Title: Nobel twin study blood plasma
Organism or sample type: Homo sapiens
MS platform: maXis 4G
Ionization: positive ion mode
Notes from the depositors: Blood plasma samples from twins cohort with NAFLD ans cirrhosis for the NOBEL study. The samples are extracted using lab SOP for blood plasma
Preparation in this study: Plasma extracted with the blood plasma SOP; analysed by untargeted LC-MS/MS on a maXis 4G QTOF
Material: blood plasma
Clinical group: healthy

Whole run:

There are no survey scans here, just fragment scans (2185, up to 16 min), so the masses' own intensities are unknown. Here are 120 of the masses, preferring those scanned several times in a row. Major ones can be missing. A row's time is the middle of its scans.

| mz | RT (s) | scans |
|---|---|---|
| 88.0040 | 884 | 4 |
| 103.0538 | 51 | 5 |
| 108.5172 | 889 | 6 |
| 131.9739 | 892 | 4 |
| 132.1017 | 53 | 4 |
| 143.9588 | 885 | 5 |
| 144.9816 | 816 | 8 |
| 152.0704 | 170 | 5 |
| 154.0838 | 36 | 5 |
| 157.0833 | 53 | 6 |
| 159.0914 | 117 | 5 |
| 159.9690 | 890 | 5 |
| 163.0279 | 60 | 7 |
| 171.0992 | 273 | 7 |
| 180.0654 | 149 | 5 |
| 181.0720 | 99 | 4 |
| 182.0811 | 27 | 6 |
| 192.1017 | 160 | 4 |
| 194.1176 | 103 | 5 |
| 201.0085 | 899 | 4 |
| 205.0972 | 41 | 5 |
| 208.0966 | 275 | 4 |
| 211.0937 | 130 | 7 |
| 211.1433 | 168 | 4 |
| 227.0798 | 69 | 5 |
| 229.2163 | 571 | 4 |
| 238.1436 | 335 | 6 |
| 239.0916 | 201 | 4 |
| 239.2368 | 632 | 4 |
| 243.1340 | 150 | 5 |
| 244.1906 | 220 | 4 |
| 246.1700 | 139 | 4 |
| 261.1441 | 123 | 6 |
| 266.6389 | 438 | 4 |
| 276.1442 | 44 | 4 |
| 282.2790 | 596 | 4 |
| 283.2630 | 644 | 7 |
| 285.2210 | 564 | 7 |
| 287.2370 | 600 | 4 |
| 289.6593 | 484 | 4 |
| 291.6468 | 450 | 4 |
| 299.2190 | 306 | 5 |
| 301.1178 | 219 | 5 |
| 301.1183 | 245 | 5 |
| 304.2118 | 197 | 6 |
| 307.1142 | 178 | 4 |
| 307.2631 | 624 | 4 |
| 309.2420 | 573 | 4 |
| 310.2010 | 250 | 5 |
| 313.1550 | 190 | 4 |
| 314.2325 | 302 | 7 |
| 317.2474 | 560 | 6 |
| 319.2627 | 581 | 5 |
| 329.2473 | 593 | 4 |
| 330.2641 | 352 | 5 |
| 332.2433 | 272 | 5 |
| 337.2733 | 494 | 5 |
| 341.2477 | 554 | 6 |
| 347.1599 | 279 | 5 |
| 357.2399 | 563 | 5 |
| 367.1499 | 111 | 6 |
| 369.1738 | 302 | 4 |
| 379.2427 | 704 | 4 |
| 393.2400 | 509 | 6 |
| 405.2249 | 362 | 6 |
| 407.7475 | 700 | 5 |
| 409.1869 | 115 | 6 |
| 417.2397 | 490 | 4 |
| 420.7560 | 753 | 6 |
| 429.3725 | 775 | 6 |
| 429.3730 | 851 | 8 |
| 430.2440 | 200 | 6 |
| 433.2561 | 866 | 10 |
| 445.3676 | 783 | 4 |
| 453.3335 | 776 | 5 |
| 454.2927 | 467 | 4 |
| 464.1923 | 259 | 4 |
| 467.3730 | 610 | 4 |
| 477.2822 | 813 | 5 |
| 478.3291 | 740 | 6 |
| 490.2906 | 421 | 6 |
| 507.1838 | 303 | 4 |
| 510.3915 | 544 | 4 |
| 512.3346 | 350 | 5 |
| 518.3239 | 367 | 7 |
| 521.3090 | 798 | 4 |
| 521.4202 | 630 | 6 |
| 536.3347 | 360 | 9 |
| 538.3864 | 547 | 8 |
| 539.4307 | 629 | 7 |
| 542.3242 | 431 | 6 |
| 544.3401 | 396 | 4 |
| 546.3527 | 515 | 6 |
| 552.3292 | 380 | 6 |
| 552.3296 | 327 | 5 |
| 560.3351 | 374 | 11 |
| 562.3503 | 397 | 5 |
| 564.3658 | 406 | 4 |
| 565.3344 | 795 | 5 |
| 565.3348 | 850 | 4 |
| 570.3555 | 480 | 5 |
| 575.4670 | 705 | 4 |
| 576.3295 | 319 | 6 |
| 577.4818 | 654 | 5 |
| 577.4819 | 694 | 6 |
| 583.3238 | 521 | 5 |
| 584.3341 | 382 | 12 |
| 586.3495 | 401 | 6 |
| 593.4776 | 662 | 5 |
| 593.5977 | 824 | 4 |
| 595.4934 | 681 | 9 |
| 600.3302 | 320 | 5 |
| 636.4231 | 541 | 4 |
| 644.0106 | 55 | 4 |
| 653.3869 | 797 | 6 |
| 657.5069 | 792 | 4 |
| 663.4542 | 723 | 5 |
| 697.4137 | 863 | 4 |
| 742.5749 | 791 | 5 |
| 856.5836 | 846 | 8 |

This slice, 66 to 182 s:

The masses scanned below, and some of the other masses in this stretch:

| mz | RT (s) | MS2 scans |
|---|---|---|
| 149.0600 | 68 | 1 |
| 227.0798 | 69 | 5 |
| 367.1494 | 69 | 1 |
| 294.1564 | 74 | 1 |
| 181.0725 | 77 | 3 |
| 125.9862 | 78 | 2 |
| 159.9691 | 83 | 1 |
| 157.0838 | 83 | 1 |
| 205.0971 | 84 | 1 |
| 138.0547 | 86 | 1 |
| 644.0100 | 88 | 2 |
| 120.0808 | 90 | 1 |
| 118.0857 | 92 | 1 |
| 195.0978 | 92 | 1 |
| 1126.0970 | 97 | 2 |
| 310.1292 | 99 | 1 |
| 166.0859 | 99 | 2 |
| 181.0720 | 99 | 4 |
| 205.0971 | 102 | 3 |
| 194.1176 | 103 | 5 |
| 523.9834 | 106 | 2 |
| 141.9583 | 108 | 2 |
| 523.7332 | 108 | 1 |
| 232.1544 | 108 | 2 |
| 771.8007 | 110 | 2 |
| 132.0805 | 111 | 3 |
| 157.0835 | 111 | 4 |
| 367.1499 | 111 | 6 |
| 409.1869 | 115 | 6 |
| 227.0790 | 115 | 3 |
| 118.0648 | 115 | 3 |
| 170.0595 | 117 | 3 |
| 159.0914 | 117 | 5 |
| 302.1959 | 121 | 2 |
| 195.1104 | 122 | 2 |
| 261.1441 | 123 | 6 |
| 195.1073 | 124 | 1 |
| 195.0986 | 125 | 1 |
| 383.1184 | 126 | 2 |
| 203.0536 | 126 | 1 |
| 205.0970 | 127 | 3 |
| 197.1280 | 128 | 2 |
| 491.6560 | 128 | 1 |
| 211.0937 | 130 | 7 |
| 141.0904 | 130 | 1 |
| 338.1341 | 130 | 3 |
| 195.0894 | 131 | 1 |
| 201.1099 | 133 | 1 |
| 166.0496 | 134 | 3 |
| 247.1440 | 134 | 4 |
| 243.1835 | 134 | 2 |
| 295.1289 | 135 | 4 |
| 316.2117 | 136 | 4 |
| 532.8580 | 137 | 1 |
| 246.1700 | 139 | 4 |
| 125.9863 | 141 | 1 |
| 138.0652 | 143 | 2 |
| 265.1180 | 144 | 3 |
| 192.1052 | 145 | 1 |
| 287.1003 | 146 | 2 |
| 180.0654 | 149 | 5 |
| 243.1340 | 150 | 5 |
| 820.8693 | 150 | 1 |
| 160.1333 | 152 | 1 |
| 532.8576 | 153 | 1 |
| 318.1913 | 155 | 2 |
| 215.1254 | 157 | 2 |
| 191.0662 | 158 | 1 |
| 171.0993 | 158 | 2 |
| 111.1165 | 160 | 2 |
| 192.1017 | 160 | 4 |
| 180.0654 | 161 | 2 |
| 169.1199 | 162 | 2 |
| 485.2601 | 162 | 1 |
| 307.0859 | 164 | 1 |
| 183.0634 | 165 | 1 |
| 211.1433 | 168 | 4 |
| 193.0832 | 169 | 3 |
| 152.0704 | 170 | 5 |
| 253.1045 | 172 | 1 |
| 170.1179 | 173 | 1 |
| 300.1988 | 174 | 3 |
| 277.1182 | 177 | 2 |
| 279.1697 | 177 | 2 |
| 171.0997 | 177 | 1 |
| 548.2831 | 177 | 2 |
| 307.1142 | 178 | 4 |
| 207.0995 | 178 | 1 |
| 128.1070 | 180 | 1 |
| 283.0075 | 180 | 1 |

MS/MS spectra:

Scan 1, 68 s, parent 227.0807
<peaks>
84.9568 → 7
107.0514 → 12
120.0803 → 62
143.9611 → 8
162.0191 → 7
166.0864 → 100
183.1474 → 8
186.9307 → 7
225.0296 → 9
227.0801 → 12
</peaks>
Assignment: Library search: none. Formula: undetermined. Fragments with one fitting formula: 166.0864 C9H12NO2+.

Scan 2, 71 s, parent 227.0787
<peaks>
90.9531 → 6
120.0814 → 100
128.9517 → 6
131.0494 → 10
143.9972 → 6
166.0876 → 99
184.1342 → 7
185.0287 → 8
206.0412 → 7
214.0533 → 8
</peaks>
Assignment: Likely formula C11H12N2O2 ([M+Na]+, ion C11H12N2NaO2+). This ion alone may not settle the call. Estimated probability 0.80.
Peak formulas, by exact mass:
131.0494 = C9H7O+ (loss of C2H5N2NaO)
120.0814 = C8H10N+

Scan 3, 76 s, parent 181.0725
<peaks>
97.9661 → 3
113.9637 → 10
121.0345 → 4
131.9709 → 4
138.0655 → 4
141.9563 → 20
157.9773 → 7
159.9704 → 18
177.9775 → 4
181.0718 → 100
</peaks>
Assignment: Tentative composition C7H9N4O2+. This scan alone may not settle the call.

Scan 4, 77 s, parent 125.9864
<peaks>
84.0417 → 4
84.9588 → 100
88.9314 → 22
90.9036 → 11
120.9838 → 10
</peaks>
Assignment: Likely inorganic or metal-containing ion. Estimated probability 0.65.

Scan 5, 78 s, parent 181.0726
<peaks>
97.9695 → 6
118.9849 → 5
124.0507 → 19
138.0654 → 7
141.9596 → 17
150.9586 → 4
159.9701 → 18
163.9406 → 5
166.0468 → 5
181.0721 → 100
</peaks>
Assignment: Likely inorganic or metal-containing ion. This scan alone may not settle the call. Estimated probability 0.78.

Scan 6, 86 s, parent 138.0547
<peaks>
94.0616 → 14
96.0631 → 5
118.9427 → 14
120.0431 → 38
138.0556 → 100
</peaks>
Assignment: The ion is C7H8NO2+.

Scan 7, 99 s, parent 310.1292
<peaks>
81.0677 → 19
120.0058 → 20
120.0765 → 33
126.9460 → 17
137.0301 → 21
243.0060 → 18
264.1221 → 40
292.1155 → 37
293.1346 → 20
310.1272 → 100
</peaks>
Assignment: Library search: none. Formula: undetermined.

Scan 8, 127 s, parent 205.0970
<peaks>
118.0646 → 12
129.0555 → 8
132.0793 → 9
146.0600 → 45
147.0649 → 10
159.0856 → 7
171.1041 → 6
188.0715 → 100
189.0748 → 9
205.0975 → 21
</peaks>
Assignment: The ion is C11H13N2O2+. This scan alone may not settle the call.

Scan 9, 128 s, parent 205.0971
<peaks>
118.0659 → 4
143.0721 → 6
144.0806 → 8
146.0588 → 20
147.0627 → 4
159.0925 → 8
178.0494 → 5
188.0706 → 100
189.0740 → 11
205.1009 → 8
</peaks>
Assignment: Likely Tryptophan, NC(Cc1c[nH]c2ccccc12)C(=O)O (C11H12N2O2, [M+H]+). This scan alone may not settle the call. Estimated probability 0.87.
Peak formulas, by exact mass:
188.0706 = C11H10NO2+ (loss of NH3)
146.0588 = C9H8NO+ (loss of C2H5NO)
144.0806 = C10H10N+ (loss of CH3NO2)
Structure candidates for C11H12N2O2 [M+H]+, most likely first:
Tryptophan, NC(Cc1c[nH]c2ccccc12)C(=O)O: 87%
none of these: 13%

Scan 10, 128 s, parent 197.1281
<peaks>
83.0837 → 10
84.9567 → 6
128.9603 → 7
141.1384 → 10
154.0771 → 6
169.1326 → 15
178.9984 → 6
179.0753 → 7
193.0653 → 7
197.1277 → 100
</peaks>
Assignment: Tentative composition C10H17N2O2+.

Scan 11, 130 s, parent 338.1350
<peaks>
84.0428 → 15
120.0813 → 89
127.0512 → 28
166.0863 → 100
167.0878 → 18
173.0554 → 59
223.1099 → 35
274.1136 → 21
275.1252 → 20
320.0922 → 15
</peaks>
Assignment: Likely formula C15H19N3O6 ([M+H]+, ion C15H20N3O6+). This scan alone may not settle the call. Estimated probability 0.73.
Peak formulas, by exact mass:
275.1252 = C14H17N3O3+•
223.1099 = C14H13N3+•
173.0554 = C6H9N2O4+
166.0863 = C9H12NO2+
120.0813 = C8H10N+
Structure candidates for C15H19N3O6 [M+H]+, most likely first:
Asp-Gly-Phe, NC(CC(=O)O)C(=O)NCC(=O)NC(Cc1ccccc1)C(=O)O: 18%
Gly-Asp-Phe, NCC(=O)NC(CC(=O)O)C(=O)NC(Cc1ccccc1)C(=O)O: 11%
none of these: 71%

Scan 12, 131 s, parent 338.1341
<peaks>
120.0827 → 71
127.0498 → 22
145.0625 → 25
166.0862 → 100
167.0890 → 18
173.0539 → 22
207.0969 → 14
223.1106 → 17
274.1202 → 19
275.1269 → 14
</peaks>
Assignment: Likely formula C15H19N3O6 ([M+H]+, ion C15H20N3O6+). Estimated probability 0.73.
Peak formulas, by exact mass:
223.1106 = C14H13N3+•
207.0969 = C7H15N2O5+
166.0862 = C9H12NO2+
145.0625 = C8H7N3+•
127.0498 = C5H7N2O2+
Structure candidates for C15H19N3O6 [M+H]+, most likely first:
Gly-Asp-Phe, NCC(=O)NC(CC(=O)O)C(=O)NC(Cc1ccccc1)C(=O)O: 19%
Asp-Gly-Phe, NC(CC(=O)O)C(=O)NCC(=O)NC(Cc1ccccc1)C(=O)O: 18%
none of these: 63%

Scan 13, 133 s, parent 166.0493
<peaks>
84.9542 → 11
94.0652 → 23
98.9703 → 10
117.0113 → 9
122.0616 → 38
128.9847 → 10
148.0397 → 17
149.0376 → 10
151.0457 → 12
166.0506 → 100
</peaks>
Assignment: Tentative composition C8H8NO3+.

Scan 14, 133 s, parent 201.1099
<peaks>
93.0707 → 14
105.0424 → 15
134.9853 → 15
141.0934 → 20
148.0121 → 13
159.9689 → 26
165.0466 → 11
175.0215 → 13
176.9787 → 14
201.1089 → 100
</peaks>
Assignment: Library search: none. Formula: undetermined.

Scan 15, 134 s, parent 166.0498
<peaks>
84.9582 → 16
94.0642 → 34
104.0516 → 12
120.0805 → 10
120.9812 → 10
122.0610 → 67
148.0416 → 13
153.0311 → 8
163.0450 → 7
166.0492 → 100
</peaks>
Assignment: Likely formula C8H7NO3 ([M+H]+, ion C8H8NO3+).

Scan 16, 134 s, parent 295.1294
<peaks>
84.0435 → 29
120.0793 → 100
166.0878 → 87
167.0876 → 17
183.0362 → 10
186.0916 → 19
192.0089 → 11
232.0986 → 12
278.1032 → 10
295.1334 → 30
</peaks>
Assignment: Tentative composition C14H19N2O5+.

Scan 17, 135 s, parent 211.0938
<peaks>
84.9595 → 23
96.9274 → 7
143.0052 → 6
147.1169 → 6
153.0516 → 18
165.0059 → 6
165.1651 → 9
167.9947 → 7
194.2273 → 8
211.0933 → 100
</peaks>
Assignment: The ion is C9H16NaO4+. This ion alone may not settle the call.

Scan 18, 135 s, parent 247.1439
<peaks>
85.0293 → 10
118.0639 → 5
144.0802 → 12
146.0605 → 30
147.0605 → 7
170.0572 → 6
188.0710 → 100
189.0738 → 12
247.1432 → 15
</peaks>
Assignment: The ion is C14H19N2O2+. This scan alone may not settle the call. Estimated probability 0.97.
Peak formulas, by exact mass:
247.1432 = C14H19N2O2+ precursor
188.0710 = C11H10NO2+ (loss of C3H9N)
146.0605 = C9H8NO+
144.0802 = C10H10N+
118.0639 = C8H8N+

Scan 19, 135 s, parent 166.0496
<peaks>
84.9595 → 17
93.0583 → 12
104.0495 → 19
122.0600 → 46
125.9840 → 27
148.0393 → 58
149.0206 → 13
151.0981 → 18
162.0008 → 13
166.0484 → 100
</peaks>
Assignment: Likely formula C8H7NO3 ([M+H]+, ion C8H8NO3+).

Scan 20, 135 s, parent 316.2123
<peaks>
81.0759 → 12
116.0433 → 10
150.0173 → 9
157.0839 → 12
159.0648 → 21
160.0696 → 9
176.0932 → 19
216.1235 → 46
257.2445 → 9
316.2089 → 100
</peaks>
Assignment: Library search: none. Formula: undetermined. Fragments with one fitting formula: 159.0648 C7H11O4+.

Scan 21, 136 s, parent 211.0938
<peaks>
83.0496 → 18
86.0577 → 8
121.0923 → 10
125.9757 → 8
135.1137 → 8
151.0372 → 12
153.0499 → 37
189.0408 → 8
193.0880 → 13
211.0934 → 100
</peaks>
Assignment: The ion is C9H16NaO4+. This ion alone may not settle the call.

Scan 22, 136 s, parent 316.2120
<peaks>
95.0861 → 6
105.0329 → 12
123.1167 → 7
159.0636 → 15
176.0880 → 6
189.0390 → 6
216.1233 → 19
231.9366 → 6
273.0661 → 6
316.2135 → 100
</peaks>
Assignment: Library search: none. Formula: undetermined. Fragments with one fitting formula: 123.1167 C9H15+, 105.0329 C7H5O+. Possible markers: 105.0329 (benzoyl).

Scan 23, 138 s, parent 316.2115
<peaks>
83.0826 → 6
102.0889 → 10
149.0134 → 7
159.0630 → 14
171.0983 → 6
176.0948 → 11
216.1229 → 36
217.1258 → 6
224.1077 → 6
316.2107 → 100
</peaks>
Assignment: Likely formula C16H29NO5 ([M+H]+, ion C16H30NO5+).

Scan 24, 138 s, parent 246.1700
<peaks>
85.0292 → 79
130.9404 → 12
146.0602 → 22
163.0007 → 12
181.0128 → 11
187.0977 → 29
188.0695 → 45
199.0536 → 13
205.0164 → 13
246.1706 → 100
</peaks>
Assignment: Tentative composition C12H24NO4+.

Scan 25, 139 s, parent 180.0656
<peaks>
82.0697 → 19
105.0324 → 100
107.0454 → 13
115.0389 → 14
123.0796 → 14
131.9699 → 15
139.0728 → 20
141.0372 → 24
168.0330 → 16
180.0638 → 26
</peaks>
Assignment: Likely formula C9H9NO3 ([M+H]+, ion C9H10NO3+).

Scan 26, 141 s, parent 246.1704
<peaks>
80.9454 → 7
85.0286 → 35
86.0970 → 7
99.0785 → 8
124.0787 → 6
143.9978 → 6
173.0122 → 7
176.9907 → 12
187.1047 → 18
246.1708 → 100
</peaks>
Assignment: The ion is C12H24NO4+. This scan alone may not settle the call.

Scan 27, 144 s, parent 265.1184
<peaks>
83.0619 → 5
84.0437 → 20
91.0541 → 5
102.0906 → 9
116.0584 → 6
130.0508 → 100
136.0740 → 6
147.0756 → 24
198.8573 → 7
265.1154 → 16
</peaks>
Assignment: The ion is C13H17N2O4+. This scan alone may not settle the call.

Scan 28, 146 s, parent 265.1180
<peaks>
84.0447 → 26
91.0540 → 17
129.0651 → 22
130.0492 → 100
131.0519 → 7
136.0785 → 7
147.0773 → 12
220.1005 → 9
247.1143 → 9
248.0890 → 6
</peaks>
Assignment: [M+H]+ of C13H16N2O4; best candidate, uncertain: Phenylacetylglutamine, NC(=O)CCC(NC(=O)Cc1ccccc1)C(=O)O. Estimated probability 0.52. Likely class: Carboxylic acids and derivatives. This scan alone may not settle the call.
Peak formulas, by exact mass:
130.0492 = C5H8NO3+
129.0651 = C5H9N2O2+
91.0540 = C7H7+
84.0447 = C4H6NO+
Structure candidates for C13H16N2O4 [M+H]+, most likely first:
Phenylacetylglutamine, NC(=O)CCC(NC(=O)Cc1ccccc1)C(=O)O: 52%
none of these: 48%

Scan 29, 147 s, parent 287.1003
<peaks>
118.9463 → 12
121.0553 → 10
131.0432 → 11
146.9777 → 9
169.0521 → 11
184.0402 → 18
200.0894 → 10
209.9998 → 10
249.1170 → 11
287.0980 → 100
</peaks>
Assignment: Comes out with scan 28, and together they fit one molecule, C13H16N2O4, as [M+H]+ there and [M+Na]+ here. So this ion is probably C13H16N2NaO4+.

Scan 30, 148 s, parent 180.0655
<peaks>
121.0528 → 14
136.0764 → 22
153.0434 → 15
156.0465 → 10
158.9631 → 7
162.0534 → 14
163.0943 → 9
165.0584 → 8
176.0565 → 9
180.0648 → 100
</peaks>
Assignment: The ion is C9H10NO3+. This scan alone may not settle the call.

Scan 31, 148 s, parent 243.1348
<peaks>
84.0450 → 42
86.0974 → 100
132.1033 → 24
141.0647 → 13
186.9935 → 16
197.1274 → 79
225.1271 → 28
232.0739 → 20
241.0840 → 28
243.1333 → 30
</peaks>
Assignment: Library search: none. Formula: undetermined.

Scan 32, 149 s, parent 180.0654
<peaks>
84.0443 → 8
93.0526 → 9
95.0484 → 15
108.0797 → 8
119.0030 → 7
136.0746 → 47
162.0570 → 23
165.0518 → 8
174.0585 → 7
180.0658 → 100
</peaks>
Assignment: Likely formula C9H9NO3 ([M+H]+, ion C9H10NO3+).

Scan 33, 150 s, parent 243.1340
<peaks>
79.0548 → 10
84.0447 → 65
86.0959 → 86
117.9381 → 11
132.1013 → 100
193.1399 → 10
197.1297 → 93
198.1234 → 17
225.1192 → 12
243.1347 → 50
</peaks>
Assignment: Likely formula C11H18N2O4 ([M+H]+, ion C11H19N2O4+). Estimated probability 0.90. Likely class: Carboxylic acids and derivatives. This scan alone may not settle the call.
Peak formulas, by exact mass:
243.1347 = C11H19N2O4+ precursor
132.1013 = C6H14NO2+
86.0959 = C5H12N+
84.0447 = C4H6NO+
79.0548 = C6H7+
Structure candidates for C11H18N2O4 [M+H]+, most likely first:
Pyroglutamylleucine, CC(C)CC(NC(=O)C1CCC(=O)N1)C(=O)O: 35%
PyroglutamylIsoleucine, CCC(C)C(NC(=O)C1CCC(=O)N1)C(=O)O: 6%
none of these: 59%

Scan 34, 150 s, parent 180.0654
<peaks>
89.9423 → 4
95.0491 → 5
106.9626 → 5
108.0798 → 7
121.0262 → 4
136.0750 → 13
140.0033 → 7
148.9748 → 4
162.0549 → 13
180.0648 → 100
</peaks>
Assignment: Likely formula C9H9NO3 ([M+H]+, ion C9H10NO3+).

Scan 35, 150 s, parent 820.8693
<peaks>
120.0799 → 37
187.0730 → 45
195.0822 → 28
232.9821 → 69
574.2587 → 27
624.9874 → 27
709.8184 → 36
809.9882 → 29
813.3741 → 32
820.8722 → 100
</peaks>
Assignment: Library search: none. Formula: undetermined.

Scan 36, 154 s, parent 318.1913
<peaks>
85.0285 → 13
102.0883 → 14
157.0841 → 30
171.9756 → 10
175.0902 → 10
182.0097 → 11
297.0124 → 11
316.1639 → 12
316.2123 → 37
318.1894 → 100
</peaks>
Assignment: The ion is C15H28NO6+. This scan alone may not settle the call.

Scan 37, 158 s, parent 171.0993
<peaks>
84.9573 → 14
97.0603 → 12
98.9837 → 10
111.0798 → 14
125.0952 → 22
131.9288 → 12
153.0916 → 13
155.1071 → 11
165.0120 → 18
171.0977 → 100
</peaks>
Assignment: Tentative composition C7H16NaO3+. This ion alone may not settle the call.

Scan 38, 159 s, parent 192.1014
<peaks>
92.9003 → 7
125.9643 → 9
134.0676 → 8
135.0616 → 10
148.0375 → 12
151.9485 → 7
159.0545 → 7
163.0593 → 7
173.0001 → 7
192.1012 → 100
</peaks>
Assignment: The ion is C11H14NO2+. This scan alone may not settle the call.

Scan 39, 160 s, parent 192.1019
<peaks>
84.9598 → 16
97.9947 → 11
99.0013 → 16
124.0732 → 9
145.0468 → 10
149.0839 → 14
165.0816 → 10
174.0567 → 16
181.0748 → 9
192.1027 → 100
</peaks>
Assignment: The ion is C11H14NO2+. This scan alone may not settle the call.

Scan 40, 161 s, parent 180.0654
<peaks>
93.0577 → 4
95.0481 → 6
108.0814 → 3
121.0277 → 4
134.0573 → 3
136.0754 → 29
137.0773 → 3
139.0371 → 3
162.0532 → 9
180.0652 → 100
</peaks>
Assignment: Likely formula C9H9NO3 ([M+H]+, ion C9H10NO3+). This scan alone may not settle the call. Estimated probability 0.76.
Peak formulas, by exact mass:
180.0652 = C9H10NO3+ precursor
136.0754 = C8H10NO+ (loss of CO2)
121.0277 = C7H5O2+ (loss of C2H5NO)
108.0814 = C7H10N+ (loss of C2O3)
95.0481 = C6H7O+ (loss of C3H3NO2)
93.0577 = C6H7N+•

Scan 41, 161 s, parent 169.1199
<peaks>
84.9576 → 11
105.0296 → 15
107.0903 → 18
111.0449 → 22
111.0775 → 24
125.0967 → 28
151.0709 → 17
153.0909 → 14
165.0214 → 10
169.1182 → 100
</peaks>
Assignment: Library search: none. Formula: undetermined.

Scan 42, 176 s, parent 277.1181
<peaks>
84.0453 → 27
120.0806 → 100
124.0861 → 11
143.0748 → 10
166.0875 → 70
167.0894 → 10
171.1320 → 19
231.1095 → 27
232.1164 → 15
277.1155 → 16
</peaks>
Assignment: Likely formula C14H16N2O4 ([M+H]+, ion C14H17N2O4+).

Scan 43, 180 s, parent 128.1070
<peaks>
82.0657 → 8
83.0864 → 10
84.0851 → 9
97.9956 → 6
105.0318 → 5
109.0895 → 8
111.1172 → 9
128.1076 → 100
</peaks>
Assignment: Likely formula C7H13NO ([M+H]+, ion C7H14NO+).

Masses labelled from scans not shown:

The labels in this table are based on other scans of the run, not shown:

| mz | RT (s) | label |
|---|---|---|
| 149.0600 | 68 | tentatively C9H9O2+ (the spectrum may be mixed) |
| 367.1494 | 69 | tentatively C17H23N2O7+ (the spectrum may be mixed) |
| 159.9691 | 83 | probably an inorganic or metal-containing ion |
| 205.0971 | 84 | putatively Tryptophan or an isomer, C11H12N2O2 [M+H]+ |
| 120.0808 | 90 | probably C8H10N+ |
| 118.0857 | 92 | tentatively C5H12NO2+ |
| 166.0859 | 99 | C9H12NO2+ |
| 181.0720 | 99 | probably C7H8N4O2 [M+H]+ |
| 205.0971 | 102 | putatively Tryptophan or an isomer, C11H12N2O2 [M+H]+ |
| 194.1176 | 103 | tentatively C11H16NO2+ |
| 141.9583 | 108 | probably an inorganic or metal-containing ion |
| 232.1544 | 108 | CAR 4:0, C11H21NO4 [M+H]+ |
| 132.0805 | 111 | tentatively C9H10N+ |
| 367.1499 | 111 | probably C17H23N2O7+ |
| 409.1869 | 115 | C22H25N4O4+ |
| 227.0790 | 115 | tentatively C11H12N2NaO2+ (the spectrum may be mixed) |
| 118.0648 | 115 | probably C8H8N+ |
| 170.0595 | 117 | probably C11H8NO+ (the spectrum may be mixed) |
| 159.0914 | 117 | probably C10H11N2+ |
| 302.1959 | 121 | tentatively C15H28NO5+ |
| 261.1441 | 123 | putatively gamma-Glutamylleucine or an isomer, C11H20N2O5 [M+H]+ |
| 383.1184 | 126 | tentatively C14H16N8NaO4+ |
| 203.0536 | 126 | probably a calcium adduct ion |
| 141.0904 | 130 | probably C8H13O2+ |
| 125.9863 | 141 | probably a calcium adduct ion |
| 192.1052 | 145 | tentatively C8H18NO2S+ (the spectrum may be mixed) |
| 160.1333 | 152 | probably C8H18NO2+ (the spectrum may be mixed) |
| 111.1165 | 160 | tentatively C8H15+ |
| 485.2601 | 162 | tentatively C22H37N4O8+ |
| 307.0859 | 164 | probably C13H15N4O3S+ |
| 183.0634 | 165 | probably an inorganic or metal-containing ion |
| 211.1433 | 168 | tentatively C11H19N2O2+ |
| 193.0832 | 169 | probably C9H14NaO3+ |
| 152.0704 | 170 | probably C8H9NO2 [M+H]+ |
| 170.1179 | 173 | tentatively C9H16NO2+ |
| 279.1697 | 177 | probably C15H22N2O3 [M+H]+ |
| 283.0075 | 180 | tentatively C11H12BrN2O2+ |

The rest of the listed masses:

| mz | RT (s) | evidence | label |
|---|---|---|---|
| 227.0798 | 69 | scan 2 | probably C11H12N2O2 [M+Na]+ |
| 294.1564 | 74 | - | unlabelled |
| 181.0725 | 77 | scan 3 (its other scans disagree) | tentatively C7H9N4O2+ |
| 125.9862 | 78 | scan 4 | probably an inorganic or metal-containing ion |
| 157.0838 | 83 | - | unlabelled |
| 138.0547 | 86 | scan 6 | probably C7H8NO2+ |
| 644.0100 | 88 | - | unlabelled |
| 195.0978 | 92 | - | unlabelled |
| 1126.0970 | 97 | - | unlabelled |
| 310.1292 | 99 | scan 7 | unlabelled |
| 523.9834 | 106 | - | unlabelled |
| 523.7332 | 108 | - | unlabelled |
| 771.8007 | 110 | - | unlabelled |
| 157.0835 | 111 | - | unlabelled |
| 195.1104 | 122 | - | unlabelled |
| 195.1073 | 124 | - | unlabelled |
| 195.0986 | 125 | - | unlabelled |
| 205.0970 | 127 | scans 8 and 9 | likely Tryptophan, C11H12N2O2 [M+H]+ |
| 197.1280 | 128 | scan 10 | tentatively C10H17N2O2+ |
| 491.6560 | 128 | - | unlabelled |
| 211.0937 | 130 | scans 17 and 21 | probably C9H16NaO4+ |
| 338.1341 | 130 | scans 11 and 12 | probably C15H19N3O6 [M+H]+ |
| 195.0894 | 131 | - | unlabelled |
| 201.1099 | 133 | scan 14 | unlabelled |
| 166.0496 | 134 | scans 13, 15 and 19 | probably C8H7NO3 [M+H]+ |
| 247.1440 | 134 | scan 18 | probably C14H19N2O2+ |
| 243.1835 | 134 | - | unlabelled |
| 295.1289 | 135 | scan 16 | tentatively C14H19N2O5+ |
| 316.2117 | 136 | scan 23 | probably C16H29NO5 [M+H]+ |
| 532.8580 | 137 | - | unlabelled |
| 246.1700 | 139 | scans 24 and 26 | tentatively C12H24NO4+ |
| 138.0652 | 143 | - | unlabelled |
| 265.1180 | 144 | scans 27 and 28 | tentatively Phenylacetylglutamine, C13H16N2O4 [M+H]+ |
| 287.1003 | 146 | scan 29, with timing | probably [M+Na]+ of the molecule that gives 265.1180 (tentatively Phenylacetylglutamine) |
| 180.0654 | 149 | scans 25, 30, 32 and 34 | probably C9H9NO3 [M+H]+ |
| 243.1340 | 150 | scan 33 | probably C11H18N2O4 [M+H]+ |
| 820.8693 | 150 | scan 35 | unlabelled |
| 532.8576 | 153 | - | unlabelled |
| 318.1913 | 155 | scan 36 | probably C15H28NO6+ |
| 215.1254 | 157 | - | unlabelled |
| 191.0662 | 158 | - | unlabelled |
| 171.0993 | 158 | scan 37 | tentatively C7H16NaO3+ |
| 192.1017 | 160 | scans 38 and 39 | probably C11H14NO2+ |
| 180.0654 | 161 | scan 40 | probably C9H9NO3 [M+H]+ |
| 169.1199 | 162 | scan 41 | unlabelled |
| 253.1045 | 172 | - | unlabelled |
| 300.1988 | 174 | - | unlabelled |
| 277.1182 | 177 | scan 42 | probably C14H16N2O4 [M+H]+ |
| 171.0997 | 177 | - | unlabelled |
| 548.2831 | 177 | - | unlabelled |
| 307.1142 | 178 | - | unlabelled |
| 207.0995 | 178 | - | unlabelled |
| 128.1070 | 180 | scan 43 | probably C7H13NO [M+H]+ |

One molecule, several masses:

- At 144 s, 2 masses probably come from one molecule, tentatively Phenylacetylglutamine (C13H16N2O4): 265.1180 [M+H]+ and 287.1003 [M+Na]+.